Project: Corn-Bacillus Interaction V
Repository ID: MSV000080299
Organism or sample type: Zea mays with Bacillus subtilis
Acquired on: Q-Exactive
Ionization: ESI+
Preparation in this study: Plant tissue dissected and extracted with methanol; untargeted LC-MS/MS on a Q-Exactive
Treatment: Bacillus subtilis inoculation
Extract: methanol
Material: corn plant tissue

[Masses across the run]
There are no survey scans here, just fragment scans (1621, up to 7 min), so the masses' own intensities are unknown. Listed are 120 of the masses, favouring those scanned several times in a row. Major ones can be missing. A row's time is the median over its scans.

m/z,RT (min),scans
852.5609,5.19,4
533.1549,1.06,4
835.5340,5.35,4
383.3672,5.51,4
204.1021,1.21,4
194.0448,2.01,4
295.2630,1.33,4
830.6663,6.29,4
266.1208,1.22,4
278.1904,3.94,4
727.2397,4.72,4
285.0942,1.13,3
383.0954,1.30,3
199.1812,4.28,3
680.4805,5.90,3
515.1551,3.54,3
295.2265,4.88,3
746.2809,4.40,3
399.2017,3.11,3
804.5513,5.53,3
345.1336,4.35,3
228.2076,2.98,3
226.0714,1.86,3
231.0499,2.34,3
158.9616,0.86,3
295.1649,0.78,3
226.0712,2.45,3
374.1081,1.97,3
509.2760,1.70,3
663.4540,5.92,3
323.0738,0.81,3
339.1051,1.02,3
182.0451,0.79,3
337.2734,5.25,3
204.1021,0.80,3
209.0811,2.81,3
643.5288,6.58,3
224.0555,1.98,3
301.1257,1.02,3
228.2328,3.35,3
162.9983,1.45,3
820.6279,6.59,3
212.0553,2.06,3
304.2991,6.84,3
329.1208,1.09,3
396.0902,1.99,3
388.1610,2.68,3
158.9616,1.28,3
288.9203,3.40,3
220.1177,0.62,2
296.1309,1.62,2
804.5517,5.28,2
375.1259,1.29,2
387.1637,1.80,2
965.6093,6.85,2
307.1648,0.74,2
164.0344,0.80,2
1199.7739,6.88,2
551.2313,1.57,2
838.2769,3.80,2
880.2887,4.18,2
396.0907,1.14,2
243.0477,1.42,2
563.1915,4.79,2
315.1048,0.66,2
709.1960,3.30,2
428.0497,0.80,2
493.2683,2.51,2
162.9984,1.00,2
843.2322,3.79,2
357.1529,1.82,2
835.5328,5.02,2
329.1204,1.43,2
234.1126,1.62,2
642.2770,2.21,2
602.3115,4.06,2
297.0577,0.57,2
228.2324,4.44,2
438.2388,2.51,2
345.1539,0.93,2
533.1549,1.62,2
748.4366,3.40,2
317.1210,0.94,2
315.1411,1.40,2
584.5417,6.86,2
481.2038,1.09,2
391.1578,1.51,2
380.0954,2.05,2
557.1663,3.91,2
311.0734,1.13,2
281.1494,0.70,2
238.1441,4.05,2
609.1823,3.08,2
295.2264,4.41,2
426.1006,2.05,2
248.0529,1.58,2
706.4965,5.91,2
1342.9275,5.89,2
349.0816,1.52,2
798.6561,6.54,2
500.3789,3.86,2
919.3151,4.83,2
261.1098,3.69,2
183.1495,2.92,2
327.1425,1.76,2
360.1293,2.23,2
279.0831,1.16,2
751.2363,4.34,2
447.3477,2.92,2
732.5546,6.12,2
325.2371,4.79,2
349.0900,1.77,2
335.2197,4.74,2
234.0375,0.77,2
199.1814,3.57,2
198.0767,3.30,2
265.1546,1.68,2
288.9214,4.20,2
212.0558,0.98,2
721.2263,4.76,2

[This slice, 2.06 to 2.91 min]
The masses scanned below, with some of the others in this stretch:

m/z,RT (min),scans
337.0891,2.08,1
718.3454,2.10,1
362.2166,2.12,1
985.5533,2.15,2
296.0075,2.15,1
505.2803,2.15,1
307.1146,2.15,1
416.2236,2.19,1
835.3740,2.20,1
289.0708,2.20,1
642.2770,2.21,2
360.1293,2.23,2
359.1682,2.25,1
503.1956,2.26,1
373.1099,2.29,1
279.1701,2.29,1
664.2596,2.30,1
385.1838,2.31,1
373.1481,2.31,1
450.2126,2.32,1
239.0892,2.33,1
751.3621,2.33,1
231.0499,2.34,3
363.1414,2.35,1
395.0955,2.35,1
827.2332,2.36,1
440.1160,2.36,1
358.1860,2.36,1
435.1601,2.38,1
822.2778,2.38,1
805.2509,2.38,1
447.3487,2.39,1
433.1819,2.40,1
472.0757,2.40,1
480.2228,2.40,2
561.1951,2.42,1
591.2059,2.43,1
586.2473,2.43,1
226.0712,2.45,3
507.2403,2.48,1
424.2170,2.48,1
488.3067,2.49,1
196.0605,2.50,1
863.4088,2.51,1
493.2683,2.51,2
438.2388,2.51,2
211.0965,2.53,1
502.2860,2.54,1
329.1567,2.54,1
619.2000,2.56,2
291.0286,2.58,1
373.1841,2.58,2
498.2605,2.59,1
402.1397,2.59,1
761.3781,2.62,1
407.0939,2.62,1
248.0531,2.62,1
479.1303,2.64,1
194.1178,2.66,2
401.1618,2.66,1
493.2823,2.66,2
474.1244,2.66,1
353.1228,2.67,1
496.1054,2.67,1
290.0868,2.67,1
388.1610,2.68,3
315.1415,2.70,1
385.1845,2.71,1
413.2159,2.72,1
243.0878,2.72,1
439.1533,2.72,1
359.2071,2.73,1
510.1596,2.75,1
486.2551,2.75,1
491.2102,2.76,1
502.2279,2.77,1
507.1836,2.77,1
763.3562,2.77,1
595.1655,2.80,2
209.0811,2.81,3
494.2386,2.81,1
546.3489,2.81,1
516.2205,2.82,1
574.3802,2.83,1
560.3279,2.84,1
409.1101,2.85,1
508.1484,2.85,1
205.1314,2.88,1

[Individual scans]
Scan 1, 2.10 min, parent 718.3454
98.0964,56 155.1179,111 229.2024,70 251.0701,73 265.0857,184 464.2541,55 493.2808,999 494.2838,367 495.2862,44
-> By mass alone: 98.0964 C6H12N+.

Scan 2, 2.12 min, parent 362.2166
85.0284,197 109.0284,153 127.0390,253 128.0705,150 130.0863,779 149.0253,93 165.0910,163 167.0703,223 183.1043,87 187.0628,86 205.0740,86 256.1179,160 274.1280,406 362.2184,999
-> By mass alone: 130.0863 C6H12NO2+, 85.0284 C4H5O2+.

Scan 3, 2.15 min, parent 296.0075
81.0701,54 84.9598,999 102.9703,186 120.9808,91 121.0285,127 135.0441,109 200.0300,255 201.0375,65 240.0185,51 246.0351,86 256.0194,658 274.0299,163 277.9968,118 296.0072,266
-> Losses from the precursor: H2O to 277.9968. By mass alone: 81.0701 C6H9+.

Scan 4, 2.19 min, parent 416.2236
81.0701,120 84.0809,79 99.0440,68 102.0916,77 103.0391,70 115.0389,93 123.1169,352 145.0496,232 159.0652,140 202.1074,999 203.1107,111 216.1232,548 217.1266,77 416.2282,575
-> By mass alone: 123.1169 C9H15+, 115.0389 C5H7O3+, 103.0391 C4H7O3+, 102.0916 C5H12NO+, 84.0809 C5H10N+, 81.0701 C6H9+.

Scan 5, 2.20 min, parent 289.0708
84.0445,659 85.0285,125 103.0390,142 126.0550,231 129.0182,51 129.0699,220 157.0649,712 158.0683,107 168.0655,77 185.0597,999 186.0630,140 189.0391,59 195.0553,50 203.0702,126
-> Tentative composition C15H13O6+. (p = 0.63).
Annotated peaks:
- 203.0702 = C12H11O3+ (loss of C3H2O3)
- 189.0391 = C7H9O6+
- 185.0597 = C12H9O2+
- 157.0649 = C11H9O+
- 129.0699 = C10H9+
- 129.0182 = C5H5O4+
- 103.0390 = C4H7O3+
- 85.0285 = C4H5O2+

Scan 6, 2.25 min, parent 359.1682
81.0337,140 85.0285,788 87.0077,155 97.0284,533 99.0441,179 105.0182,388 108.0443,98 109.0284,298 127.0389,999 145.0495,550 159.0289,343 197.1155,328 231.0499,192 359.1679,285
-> Formula candidates: C15H28NaO8+ 0.13. Losses from the precursor: C6H10O5 to 197.1155. By mass alone: 105.0182 C3H5O4+, 87.0077 C3H3O3+, 85.0285 C4H5O2+, 81.0337 C5H5O+.

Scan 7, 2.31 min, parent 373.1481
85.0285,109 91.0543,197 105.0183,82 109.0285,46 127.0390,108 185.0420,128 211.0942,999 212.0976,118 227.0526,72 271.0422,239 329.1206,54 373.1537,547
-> Formula candidates: C15H26NaO9+ 0.09. Losses from the precursor: C6H10O5 to 211.0942. By mass alone: 105.0183 C3H5O4+, 91.0543 C7H7+, 85.0285 C4H5O2+. Commonly read as 91.0543 (benzyl or tropylium), though other structures fit.

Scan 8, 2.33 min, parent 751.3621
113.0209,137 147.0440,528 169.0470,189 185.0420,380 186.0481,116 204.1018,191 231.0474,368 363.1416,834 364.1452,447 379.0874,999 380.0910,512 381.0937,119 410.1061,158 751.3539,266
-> Unassigned.

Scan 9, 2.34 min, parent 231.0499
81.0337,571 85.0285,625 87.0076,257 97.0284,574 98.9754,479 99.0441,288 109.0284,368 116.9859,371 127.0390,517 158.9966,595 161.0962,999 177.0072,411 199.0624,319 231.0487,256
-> The ion is C9H11O7+. This scan alone may not settle the call. Much of the strong signal is not assigned to this ion.

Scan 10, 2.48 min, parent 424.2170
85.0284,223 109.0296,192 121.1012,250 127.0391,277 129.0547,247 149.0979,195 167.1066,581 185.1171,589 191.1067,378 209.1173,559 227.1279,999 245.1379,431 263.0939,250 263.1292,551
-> Ion C18H34NO10+, likely [M+NH4]+ of C18H30O10; structure open. (p = 0.85).
Annotated peaks:
- 263.1292 = C15H19O4+
- 245.1379 = C12H21O5+
- 227.1279 = C12H19O4+
- 209.1173 = C12H17O3+
- 191.1067 = C12H15O2+
- 185.1171 = C10H17O3+
- 167.1066 = C10H15O2+
- 129.0547 = C6H9O3+
- 127.0391 = C6H7O3+
- 121.1012 = C9H13+
- 85.0284 = C4H5O2+

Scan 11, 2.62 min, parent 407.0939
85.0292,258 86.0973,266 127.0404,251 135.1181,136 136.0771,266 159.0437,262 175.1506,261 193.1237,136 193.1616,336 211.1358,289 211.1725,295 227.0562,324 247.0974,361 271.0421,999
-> By mass alone: 86.0973 C5H12N+, 85.0292 C4H5O2+. Commonly read as 86.0973 (leucine or isoleucine immonium), though other structures fit.

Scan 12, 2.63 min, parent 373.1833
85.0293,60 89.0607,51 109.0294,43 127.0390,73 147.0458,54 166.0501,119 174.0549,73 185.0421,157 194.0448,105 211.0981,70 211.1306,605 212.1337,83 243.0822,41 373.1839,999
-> Tentative composition C16H30NaO8+. Possibly formed in the source. (p = 0.73).
Annotated peaks:
- 373.1839 = C16H30NaO8+ (precursor)
- 211.1306 = C10H20NaO3+
- 185.0421 = C6H10NaO5+
- 127.0390 = C6H7O3+
- 89.0607 = C4H9O2+
- 85.0293 = C4H5O2+

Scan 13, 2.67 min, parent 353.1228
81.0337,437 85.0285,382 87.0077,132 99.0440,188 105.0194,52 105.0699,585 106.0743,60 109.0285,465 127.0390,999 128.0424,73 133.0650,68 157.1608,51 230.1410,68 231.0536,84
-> Ion C17H21O8+, likely [M+H]+ of C17H20O8; structure open. (p = 0.72).
Annotated peaks:
- 133.0650 = C9H9O+
- 127.0390 = C6H7O3+
- 109.0285 = C6H5O2+
- 105.0699 = C8H9+
- 99.0440 = C5H7O2+
- 87.0077 = C3H3O3+
- 85.0285 = C4H5O2+
- 81.0337 = C5H5O+

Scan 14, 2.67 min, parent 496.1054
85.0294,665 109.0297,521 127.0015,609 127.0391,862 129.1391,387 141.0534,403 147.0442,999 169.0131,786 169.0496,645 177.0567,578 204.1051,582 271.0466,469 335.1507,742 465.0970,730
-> Ion C19H23NNaO13+, likely [M+Na]+ of C19H23NO13; structure open. Another ion of the same compound would help confirm this. (p = 0.78).
Annotated peaks:
- 177.0567 = C13H7N+•
- 169.0496 = C8H9O4+
- 169.0131 = C7H5O5+
- 147.0442 = C9H7O2+
- 127.0391 = C6H7O3+
- 85.0294 = C4H5O2+

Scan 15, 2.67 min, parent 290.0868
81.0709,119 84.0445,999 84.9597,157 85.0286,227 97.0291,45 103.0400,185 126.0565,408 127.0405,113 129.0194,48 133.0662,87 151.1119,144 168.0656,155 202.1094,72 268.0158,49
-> By mass alone: 85.0286 C4H5O2+, 84.0445 C4H6NO+. Commonly read as 84.0445 (glutamate or glutamine fragment), though other structures fit.

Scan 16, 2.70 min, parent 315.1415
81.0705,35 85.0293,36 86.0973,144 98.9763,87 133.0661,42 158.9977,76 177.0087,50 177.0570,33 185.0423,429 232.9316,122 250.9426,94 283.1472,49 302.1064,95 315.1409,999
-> By mass alone: 86.0973 C5H12N+, 85.0293 C4H5O2+, 81.0705 C6H9+. Commonly read as 86.0973 (leucine or isoleucine immonium), though other structures fit.

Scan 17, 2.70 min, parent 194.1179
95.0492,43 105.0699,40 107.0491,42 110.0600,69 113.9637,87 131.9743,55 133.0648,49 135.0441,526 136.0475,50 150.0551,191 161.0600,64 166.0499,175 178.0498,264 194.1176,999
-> Ion C11H16NO2+, likely [M+H]+ of C11H15NO2; structure open. (p = 0.71).
Annotated peaks:
- 194.1176 = C11H16NO2+ (precursor)
- 150.0551 = C8H8NO2+ (loss of C3H8)
- 135.0441 = C8H7O2+ (loss of C3H9N)
- 133.0648 = C9H9O+ (loss of C2H7NO)
- 110.0600 = C6H8NO+ (loss of C5H8O)
- 107.0491 = C7H7O+ (loss of C4H9NO)
- 105.0699 = C8H9+ (loss of C3H7NO2)
- 95.0492 = C6H7O+ (loss of C5H9NO)

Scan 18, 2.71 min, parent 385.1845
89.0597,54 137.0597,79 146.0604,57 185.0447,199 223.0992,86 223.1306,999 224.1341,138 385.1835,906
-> Ion C17H30NaO8+, likely [M+Na]+ of C17H30O8; structure open. (p = 0.97). Likely class: Fatty Acyls.
Annotated peaks:
- 385.1835 = C17H30NaO8+ (precursor)
- 223.1306 = C11H20NaO3+
- 185.0447 = C8H9O5+
- 137.0597 = C8H9O2+
- 89.0597 = C4H9O2+

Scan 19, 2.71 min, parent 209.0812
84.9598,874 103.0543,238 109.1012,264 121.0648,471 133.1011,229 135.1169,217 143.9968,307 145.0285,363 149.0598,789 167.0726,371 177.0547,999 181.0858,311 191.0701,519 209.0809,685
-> Likely Sinapaldehyde, COc1cc(C=CC=O)cc(OC)c1O or a close isomer (C11H12O4, [M+H]+). (p = 0.82).
Annotated peaks:
- 209.0809 = C11H13O4+ (precursor)
- 191.0701 = C11H11O3+ (loss of H2O)
- 181.0858 = C10H13O3+ (loss of CO)
- 177.0547 = C10H9O3+ (loss of CH4O)
- 149.0598 = C9H9O2+ (loss of C2H4O2)
- 145.0285 = C9H5O2+
- 121.0648 = C8H9O+ (loss of C3H4O3)
- 109.1012 = C8H13+ (loss of C3O4)
- 103.0543 = C8H7+
Candidates for C11H12O4 [M+H]+, with the chance of each:
- Sinapaldehyde, COc1cc(C=CC=O)cc(OC)c1O 48%
- COc1cc(C2(C=O)CC2)cc(O)c1O 8%
- something else 44%

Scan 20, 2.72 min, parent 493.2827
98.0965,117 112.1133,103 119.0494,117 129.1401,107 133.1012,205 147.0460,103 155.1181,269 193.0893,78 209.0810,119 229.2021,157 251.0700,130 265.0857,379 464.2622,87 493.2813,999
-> [M+H]+ of C28H36N4O4; a weak lead is O=C1C2c3cc(ccc3OC2c2ccc(O)cc2)C2CC(O)=NCCCN1CCCCNCCCN2 or something close to it. This scan alone may not settle the call. (p = 0.51).
Annotated peaks:
- 493.2813 = C28H37N4O4+ (precursor)
- 265.0857 = C17H13O3+
- 251.0700 = C16H11O3+
- 229.2021 = C11H25N4O+
- 209.0810 = C11H13O4+
- 193.0893 = C14H11N+•
- 155.1181 = C8H15N2O+
- 133.1012 = C10H13+
- 119.0494 = C8H7O+
- 98.0965 = C6H12N+
Candidates for C28H36N4O4 [M+H]+, with the chance of each:
- O=C1C2c3cc(ccc3OC2c2ccc(O)cc2)C2CC(O)=NCCCN1CCCCNCCCN2 30%
- O=C1CC2NCCCCNCCCN(CCCN1)C(=O)C1c3cc2ccc3OC1c1ccc(O)cc1 7%
- O=C1CC2NCCCNCCCCN(CCCN1)C(=O)C=Cc1ccc(O)c(c1)Oc1ccc2cc1 6%
- O=C1CC2NCCCNCCCCN(CCCN1)C(=O)C1c3c(cccc32)OC1c1ccc(O)cc1 5%
- something else 52%

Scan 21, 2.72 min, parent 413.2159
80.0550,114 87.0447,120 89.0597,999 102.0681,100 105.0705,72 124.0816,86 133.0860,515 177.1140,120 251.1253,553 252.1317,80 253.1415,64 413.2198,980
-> By mass alone: 133.0860 C6H13O3+, 105.0705 C8H9+, 89.0597 C4H9O2+, 87.0447 C4H7O2+. Commonly read as 133.0860 (polyethylene glycol unit), 89.0597 (polyethylene glycol unit), though other structures fit.

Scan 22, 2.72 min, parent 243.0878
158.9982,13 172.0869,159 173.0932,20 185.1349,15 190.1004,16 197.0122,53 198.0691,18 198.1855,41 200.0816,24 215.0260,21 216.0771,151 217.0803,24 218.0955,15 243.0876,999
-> [M+H]+ of C12H10N4O2: lumichrome, Cc1cc2nc3[nH]c(=O)[nH]c(=O)c3nc2cc1C, or an isomer much like it. (p = 0.94). Likely class: Pteridines and derivatives.
Annotated peaks:
- 243.0876 = C12H11N4O2+ (precursor)
- 216.0771 = C11H10N3O2+ (loss of HCN)
- 200.0816 = C11H10N3O+ (loss of HNCO)
- 172.0869 = C10H10N3+ (loss of C2HNO2)
Candidates for C12H10N4O2 [M+H]+, with the chance of each:
- lumichrome, Cc1cc2nc3[nH]c(=O)[nH]c(=O)c3nc2cc1C 49%
- Cc1cc2nc3[nH]c(=O)c(=O)[nH]c3nc2cc1C 3%
- 1,8-dimethylbenzo[g]pteridine-2,4-dione, Cc1ccc2nc3c(=O)[nH]c(=O)n(C)c3nc2c1 3%
- something else 45%

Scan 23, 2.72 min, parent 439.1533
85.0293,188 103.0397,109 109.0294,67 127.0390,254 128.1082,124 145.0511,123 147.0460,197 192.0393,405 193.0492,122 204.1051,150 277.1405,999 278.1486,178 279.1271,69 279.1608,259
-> By mass alone: 103.0397 C4H7O3+, 85.0293 C4H5O2+.

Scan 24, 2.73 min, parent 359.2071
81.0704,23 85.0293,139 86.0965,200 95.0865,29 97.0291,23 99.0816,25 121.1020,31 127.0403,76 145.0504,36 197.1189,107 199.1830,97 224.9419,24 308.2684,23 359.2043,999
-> By mass alone: 121.1020 C9H13+, 97.0291 C5H5O2+, 86.0965 C5H12N+, 85.0293 C4H5O2+, 81.0704 C6H9+. Commonly read as 86.0965 (leucine or isoleucine immonium), though other structures fit.

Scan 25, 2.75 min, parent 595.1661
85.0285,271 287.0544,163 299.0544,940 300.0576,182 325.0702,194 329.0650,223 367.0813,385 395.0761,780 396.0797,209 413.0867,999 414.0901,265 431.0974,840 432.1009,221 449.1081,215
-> The ion is C27H31O15+. (p = 1.00).
Annotated peaks:
- 449.1081 = C21H21O11+
- 431.0974 = C21H19O10+
- 413.0867 = C21H17O9+
- 367.0813 = C20H15O7+
- 329.0650 = C17H13O7+
- 325.0702 = C18H13O6+
- 299.0544 = C16H11O6+
- 287.0544 = C15H11O6+
- 85.0285 = C4H5O2+

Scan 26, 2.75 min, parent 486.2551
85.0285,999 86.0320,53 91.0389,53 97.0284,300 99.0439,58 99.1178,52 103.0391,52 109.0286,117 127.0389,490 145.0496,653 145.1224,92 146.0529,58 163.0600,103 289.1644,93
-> Ion C20H40NO12+, likely [M+NH4]+ of C20H36O12; structure open. (p = 1.00). Likely class: Fatty Acyls.
Annotated peaks:
- 289.1644 = C14H25O6+
- 163.0600 = C6H11O5+
- 145.1224 = C8H17O2+
- 145.0496 = C6H9O4+
- 127.0389 = C6H7O3+
- 109.0286 = C6H5O2+
- 103.0391 = C4H7O3+
- 99.1178 = C7H15+
- 99.0439 = C5H7O2+
- 97.0284 = C5H5O2+
- 91.0389 = C3H7O3+
- 85.0285 = C4H5O2+

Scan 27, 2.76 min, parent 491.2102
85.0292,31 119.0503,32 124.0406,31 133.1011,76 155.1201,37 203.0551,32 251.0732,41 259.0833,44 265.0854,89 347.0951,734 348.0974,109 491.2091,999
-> Comes out with scan 26, and together they fit one molecule, C20H36O12, as [M+NH4]+ there and [M+Na]+ here. [M+Na]+ of C20H36O12; a weak lead is Nonioside C, CCCCCCCC(=O)OC1OC(COC2OC(CO)C(O)C(O)C2O)C(O)C(O)C1O or something close to it. (p = 0.53). Likely class: Fatty Acyls.
Annotated peaks:
- 491.2091 = C20H36NaO12+ (precursor)
- 347.0951 = C12H20NaO10+
- 265.0854 = C17H13O3+
- 251.0732 = C7H16NaO8+
- 203.0551 = C8H11O6+
- 133.1011 = C10H13+
- 85.0292 = C4H5O2+

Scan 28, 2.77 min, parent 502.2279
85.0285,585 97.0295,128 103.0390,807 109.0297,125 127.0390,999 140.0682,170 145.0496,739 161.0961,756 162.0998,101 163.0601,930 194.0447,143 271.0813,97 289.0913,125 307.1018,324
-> Ion C23H36NO11+, likely [M+NH4]+ of C23H32O11; structure open. (p = 0.96).
Annotated peaks:
- 307.1018 = C12H19O9+
- 289.0913 = C12H17O8+
- 271.0813 = C12H15O7+
- 194.0447 = C9H8NO4+
- 163.0601 = C6H11O5+
- 161.0961 = C11H13O+
- 145.0496 = C6H9O4+
- 127.0390 = C6H7O3+
- 103.0390 = C4H7O3+
- 85.0285 = C4H5O2+

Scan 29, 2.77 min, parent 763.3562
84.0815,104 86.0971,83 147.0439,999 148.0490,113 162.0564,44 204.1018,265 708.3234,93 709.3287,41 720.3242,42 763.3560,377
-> Tentative composition C40H51N4O11+. Another ion of the same compound would help confirm this. (p = 0.78).
Annotated peaks:
- 763.3560 = C40H51N4O11+ (precursor)
- 204.1018 = C12H14NO2+
- 147.0439 = C9H7O2+
- 86.0971 = C5H12N+
- 84.0815 = C5H10N+

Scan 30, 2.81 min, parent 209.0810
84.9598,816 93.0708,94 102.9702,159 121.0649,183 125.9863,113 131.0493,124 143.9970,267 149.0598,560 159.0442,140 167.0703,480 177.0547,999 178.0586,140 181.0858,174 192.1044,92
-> The ion is C11H13O4+. (p = 0.95).
Annotated peaks:
- 181.0858 = C10H13O3+ (loss of CO)
- 177.0547 = C10H9O3+ (loss of CH4O)
- 167.0703 = C9H11O3+ (loss of C2H2O)
- 159.0442 = C10H7O2+
- 149.0598 = C9H9O2+ (loss of C2H4O2)
- 131.0493 = C9H7O+ (loss of C2H6O3)
- 121.0649 = C8H9O+ (loss of C3H4O3)
- 93.0708 = C7H9+
Candidates for C11H12O4 [M+H]+, with the chance of each:
- Sinapaldehyde, COc1cc(C=CC=O)cc(OC)c1O 8%
- Methyl ferulate, COC(=O)C=Cc1ccc(O)c(OC)c1 8%
- something else 84%

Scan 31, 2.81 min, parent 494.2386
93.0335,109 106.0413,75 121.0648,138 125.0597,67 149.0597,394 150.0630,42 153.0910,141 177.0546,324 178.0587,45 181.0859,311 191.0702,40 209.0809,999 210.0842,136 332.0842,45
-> Ion C25H36NO9+, likely [M+NH4]+ of C25H32O9; structure open. (p = 0.99).
Annotated peaks:
- 209.0809 = C11H13O4+
- 191.0702 = C11H11O3+
- 181.0859 = C10H13O3+
- 177.0546 = C10H9O3+
- 153.0910 = C9H13O2+
- 149.0597 = C9H9O2+
- 125.0597 = C7H9O2+
- 121.0648 = C8H9O+
- 93.0335 = C6H5O+
Candidates for C25H32O9 [M+NH4]+, with the chance of each:
- COc1cc(C(OC(C)=O)C(C)Oc2c(OC)cc(C=CCO)cc2OC)cc(OC)c1OC 12%
- something else 88%

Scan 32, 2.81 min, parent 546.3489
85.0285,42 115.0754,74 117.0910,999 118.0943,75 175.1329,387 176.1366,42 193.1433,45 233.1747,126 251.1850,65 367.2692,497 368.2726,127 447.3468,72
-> Ion C24H52NO12+, likely [M+NH4]+ of C24H48O12; structure open. (p = 0.96).
Annotated peaks:
- 367.2692 = C18H39O7+
- 251.1850 = C12H27O5+
- 233.1747 = C12H25O4+
- 193.1433 = C9H21O4+
- 175.1329 = C9H19O3+
- 117.0910 = C6H13O2+
- 115.0754 = C6H11O2+
- 85.0285 = C4H5O2+
Candidates for C24H48O12 [M+NH4]+, with the chance of each:
- CC(CO)OCC(C)OCC(C)OCC(C)OCC(C)OCC(C)OC1OC(CO)C(O)C(O)C1O (in silico) 8%
- CC(O)COC(C)COC(C)COC(C)COC(C)COC(C)COC1OC(CO)C(O)C(O)C1O (in silico) 8%
- something else 84%

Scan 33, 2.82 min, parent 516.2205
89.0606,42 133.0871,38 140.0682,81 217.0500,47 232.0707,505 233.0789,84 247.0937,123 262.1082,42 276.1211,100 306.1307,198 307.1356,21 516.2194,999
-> Ion C25H35NNaO9+, likely [M+Na]+ of C25H35NO9; structure open. (p = 0.91). Likely class: Benzene and substituted derivatives.
Annotated peaks:
- 516.2194 = C25H35NNaO9+ (precursor)
- 306.1307 = C14H21NNaO5+
- 276.1211 = C13H19NNaO4+
- 262.1082 = C14H16NO4+
- 247.0937 = C12H16NaO4+
- 233.0789 = C11H14NaO4+
- 232.0707 = C11H13NaO4+•
- 217.0500 = C12H9O4+
- 140.0682 = C5H11NNaO2+
- 89.0606 = C4H9O2+
Candidates for C25H35NO9 [M+Na]+, with the chance of each:
- COc1cc(C(NCCO)C(CO)Oc2c(OC)cc(C=CCO)cc2OC)cc(OC)c1OC 44%
- COc1cc(C(C(CO)Oc2c(OC)cc(C=CCO)cc2OC)N(C)CCO)cc(OC)c1O (in silico) 4%
- something else 52%

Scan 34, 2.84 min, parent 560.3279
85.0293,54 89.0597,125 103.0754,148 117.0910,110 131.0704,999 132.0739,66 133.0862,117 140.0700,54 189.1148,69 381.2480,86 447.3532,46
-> Tentative composition C24H50NO13+. (p = 0.68).
Annotated peaks:
- 381.2480 = C18H37O8+
- 133.0862 = C6H13O3+
- 131.0704 = C6H11O3+
- 117.0910 = C6H13O2+
- 103.0754 = C5H11O2+
- 89.0597 = C4H9O2+
- 85.0293 = C4H5O2+

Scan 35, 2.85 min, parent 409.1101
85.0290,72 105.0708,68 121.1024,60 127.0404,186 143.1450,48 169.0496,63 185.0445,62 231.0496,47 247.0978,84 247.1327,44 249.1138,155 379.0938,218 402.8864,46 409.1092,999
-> By mass alone: 105.0708 C8H9+, 85.0290 C4H5O2+.

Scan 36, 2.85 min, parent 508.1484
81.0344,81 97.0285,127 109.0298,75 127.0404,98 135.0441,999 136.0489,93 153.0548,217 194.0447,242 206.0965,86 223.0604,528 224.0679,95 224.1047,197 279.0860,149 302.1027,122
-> Tentative composition C23H26NO12+. (p = 0.56).
Annotated peaks:
- 302.1027 = C16H16NO5+
- 279.0860 = C14H15O6+
- 224.1047 = C12H16O4+•
- 223.0604 = C11H11O5+
- 206.0965 = C15H12N+
- 194.0447 = C9H8NO4+
- 153.0548 = C8H9O3+
- 135.0441 = C8H7O2+
- 97.0285 = C5H5O2+
- 81.0344 = C5H5O+

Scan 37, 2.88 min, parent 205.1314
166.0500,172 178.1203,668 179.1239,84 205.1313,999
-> The ion is C10H18N2NaO+. (p = 0.94).
Annotated peaks:
- 205.1313 = C10H18N2NaO+ (precursor)
- 178.1203 = C9H17NNaO+ (loss of HCN)

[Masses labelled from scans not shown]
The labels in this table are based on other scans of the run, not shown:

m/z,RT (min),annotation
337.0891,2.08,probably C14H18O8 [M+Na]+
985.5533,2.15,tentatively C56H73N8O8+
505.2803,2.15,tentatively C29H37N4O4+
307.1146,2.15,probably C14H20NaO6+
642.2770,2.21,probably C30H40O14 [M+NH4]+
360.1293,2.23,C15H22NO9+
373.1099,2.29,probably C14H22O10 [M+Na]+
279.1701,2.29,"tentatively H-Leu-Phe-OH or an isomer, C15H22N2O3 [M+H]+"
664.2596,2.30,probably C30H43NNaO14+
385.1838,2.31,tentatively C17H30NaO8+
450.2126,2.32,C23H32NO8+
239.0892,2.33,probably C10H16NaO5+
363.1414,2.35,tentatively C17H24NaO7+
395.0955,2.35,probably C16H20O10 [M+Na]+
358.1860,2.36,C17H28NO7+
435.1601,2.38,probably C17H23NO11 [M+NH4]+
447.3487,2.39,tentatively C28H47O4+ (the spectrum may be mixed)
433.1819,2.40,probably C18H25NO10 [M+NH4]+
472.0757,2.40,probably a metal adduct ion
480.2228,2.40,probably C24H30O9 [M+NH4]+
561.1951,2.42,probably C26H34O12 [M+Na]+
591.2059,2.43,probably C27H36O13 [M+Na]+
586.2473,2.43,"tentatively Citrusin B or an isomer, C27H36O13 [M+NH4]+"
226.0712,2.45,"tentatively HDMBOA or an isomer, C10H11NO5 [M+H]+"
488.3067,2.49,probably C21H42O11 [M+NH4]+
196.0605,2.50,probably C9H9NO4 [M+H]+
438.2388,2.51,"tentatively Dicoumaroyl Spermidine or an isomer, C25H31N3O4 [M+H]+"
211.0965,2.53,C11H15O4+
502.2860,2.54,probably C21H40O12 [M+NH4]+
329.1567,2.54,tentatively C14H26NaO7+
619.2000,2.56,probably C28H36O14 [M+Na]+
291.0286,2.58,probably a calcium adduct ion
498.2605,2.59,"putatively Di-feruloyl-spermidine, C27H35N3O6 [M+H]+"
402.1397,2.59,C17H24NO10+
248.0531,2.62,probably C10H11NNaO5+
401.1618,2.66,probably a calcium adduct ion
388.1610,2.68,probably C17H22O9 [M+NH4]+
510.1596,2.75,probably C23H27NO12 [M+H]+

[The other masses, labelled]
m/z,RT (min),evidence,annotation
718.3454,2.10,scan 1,unassigned
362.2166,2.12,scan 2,unassigned
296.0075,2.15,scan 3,unassigned
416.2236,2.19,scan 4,unassigned
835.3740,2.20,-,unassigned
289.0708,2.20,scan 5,tentatively C15H13O6+
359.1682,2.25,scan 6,unassigned
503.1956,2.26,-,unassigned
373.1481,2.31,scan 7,unassigned
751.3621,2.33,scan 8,unassigned
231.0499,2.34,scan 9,probably C9H11O7+ (the spectrum may be mixed)
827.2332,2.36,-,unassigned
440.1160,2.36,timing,probably [M+Na]+ of the molecule that gives 435.1601 (C17H23NO11)
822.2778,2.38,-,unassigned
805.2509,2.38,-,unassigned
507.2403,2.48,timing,probably [M+Na]+ of the molecule that gives 502.2860 (C21H40O12)
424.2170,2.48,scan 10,probably C18H30O10 [M+NH4]+
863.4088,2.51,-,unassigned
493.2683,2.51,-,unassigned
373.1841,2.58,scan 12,tentatively C16H30NaO8+
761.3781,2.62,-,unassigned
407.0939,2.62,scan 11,unassigned
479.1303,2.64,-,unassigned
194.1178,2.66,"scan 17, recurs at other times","probably C11H15NO2 [M+H]+ (perhaps background, or a peak's tail)"
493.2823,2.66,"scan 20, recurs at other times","tentatively O=C1C2c3cc(ccc3OC2c2ccc(O)cc2)C2CC(O)=NCCCN1CCCCNCCCN2 or an isomer, C28H36N4O4 [M+H]+ (perhaps background, or a peak's tail)"
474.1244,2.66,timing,probably [M+H]+ of the molecule that gives 496.1054 (C19H23NO13)
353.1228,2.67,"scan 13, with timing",probably [M+H-H2O]+ of the molecule that gives 388.1610 (C17H22O9)
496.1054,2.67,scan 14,probably C19H23NO13 [M+Na]+
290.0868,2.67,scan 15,unassigned
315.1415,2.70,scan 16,unassigned
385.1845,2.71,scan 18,probably C17H30O8 [M+Na]+
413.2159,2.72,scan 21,unassigned
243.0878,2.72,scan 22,"lumichrome or an isomer, C12H10N4O2 [M+H]+"
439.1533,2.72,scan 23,unassigned
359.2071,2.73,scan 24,unassigned
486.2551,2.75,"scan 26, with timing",probably [M+NH4]+ of the molecule that gives 491.2102 (tentatively Nonioside C or an isomer)
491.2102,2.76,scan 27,"tentatively Nonioside C or an isomer, C20H36O12 [M+Na]+"
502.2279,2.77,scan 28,probably C23H32O11 [M+NH4]+
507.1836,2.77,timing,probably [M+K]+ of the molecule that gives 491.2102 (tentatively Nonioside C or an isomer)
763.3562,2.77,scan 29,tentatively C40H51N4O11+
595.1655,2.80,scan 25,C27H31O15+
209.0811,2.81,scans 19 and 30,"likely Sinapaldehyde or an isomer, C11H12O4 [M+H]+"
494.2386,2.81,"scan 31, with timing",probably [M+H]+ of the molecule that gives 516.2205 (C25H35NO9)
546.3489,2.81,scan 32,probably C24H48O12 [M+NH4]+
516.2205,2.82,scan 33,probably C25H35NO9 [M+Na]+
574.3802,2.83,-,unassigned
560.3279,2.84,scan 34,tentatively C24H50NO13+
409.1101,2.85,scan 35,unassigned
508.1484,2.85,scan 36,tentatively C23H26NO12+
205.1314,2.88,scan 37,C10H18N2NaO+

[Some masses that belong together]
- At 2.38 min, 2 masses probably come from one molecule, C17H23NO11: 435.1601 [M+NH4]+ and 440.1160 [M+Na]+.
- At 2.54 min, 2 masses probably come from one molecule, C21H40O12: 502.2860 [M+NH4]+ and 507.2403 [M+Na]+.
- At 2.67 min, 2 masses probably come from one molecule, C19H23NO13: 496.1054 [M+Na]+ and 474.1244 [M+H]+.
- At 2.68 min, 2 masses probably come from one molecule, C17H22O9: 388.1610 [M+NH4]+ and 353.1228 [M+H-H2O]+.
- At 2.76 min, 3 masses probably come from one molecule, tentatively Nonioside C or an isomer (C20H36O12): 491.2102 [M+Na]+, 486.2551 [M+NH4]+ and 507.1836 [M+K]+.
- At 2.82 min, 2 masses probably come from one molecule, C25H35NO9: 516.2205 [M+Na]+ and 494.2386 [M+H]+.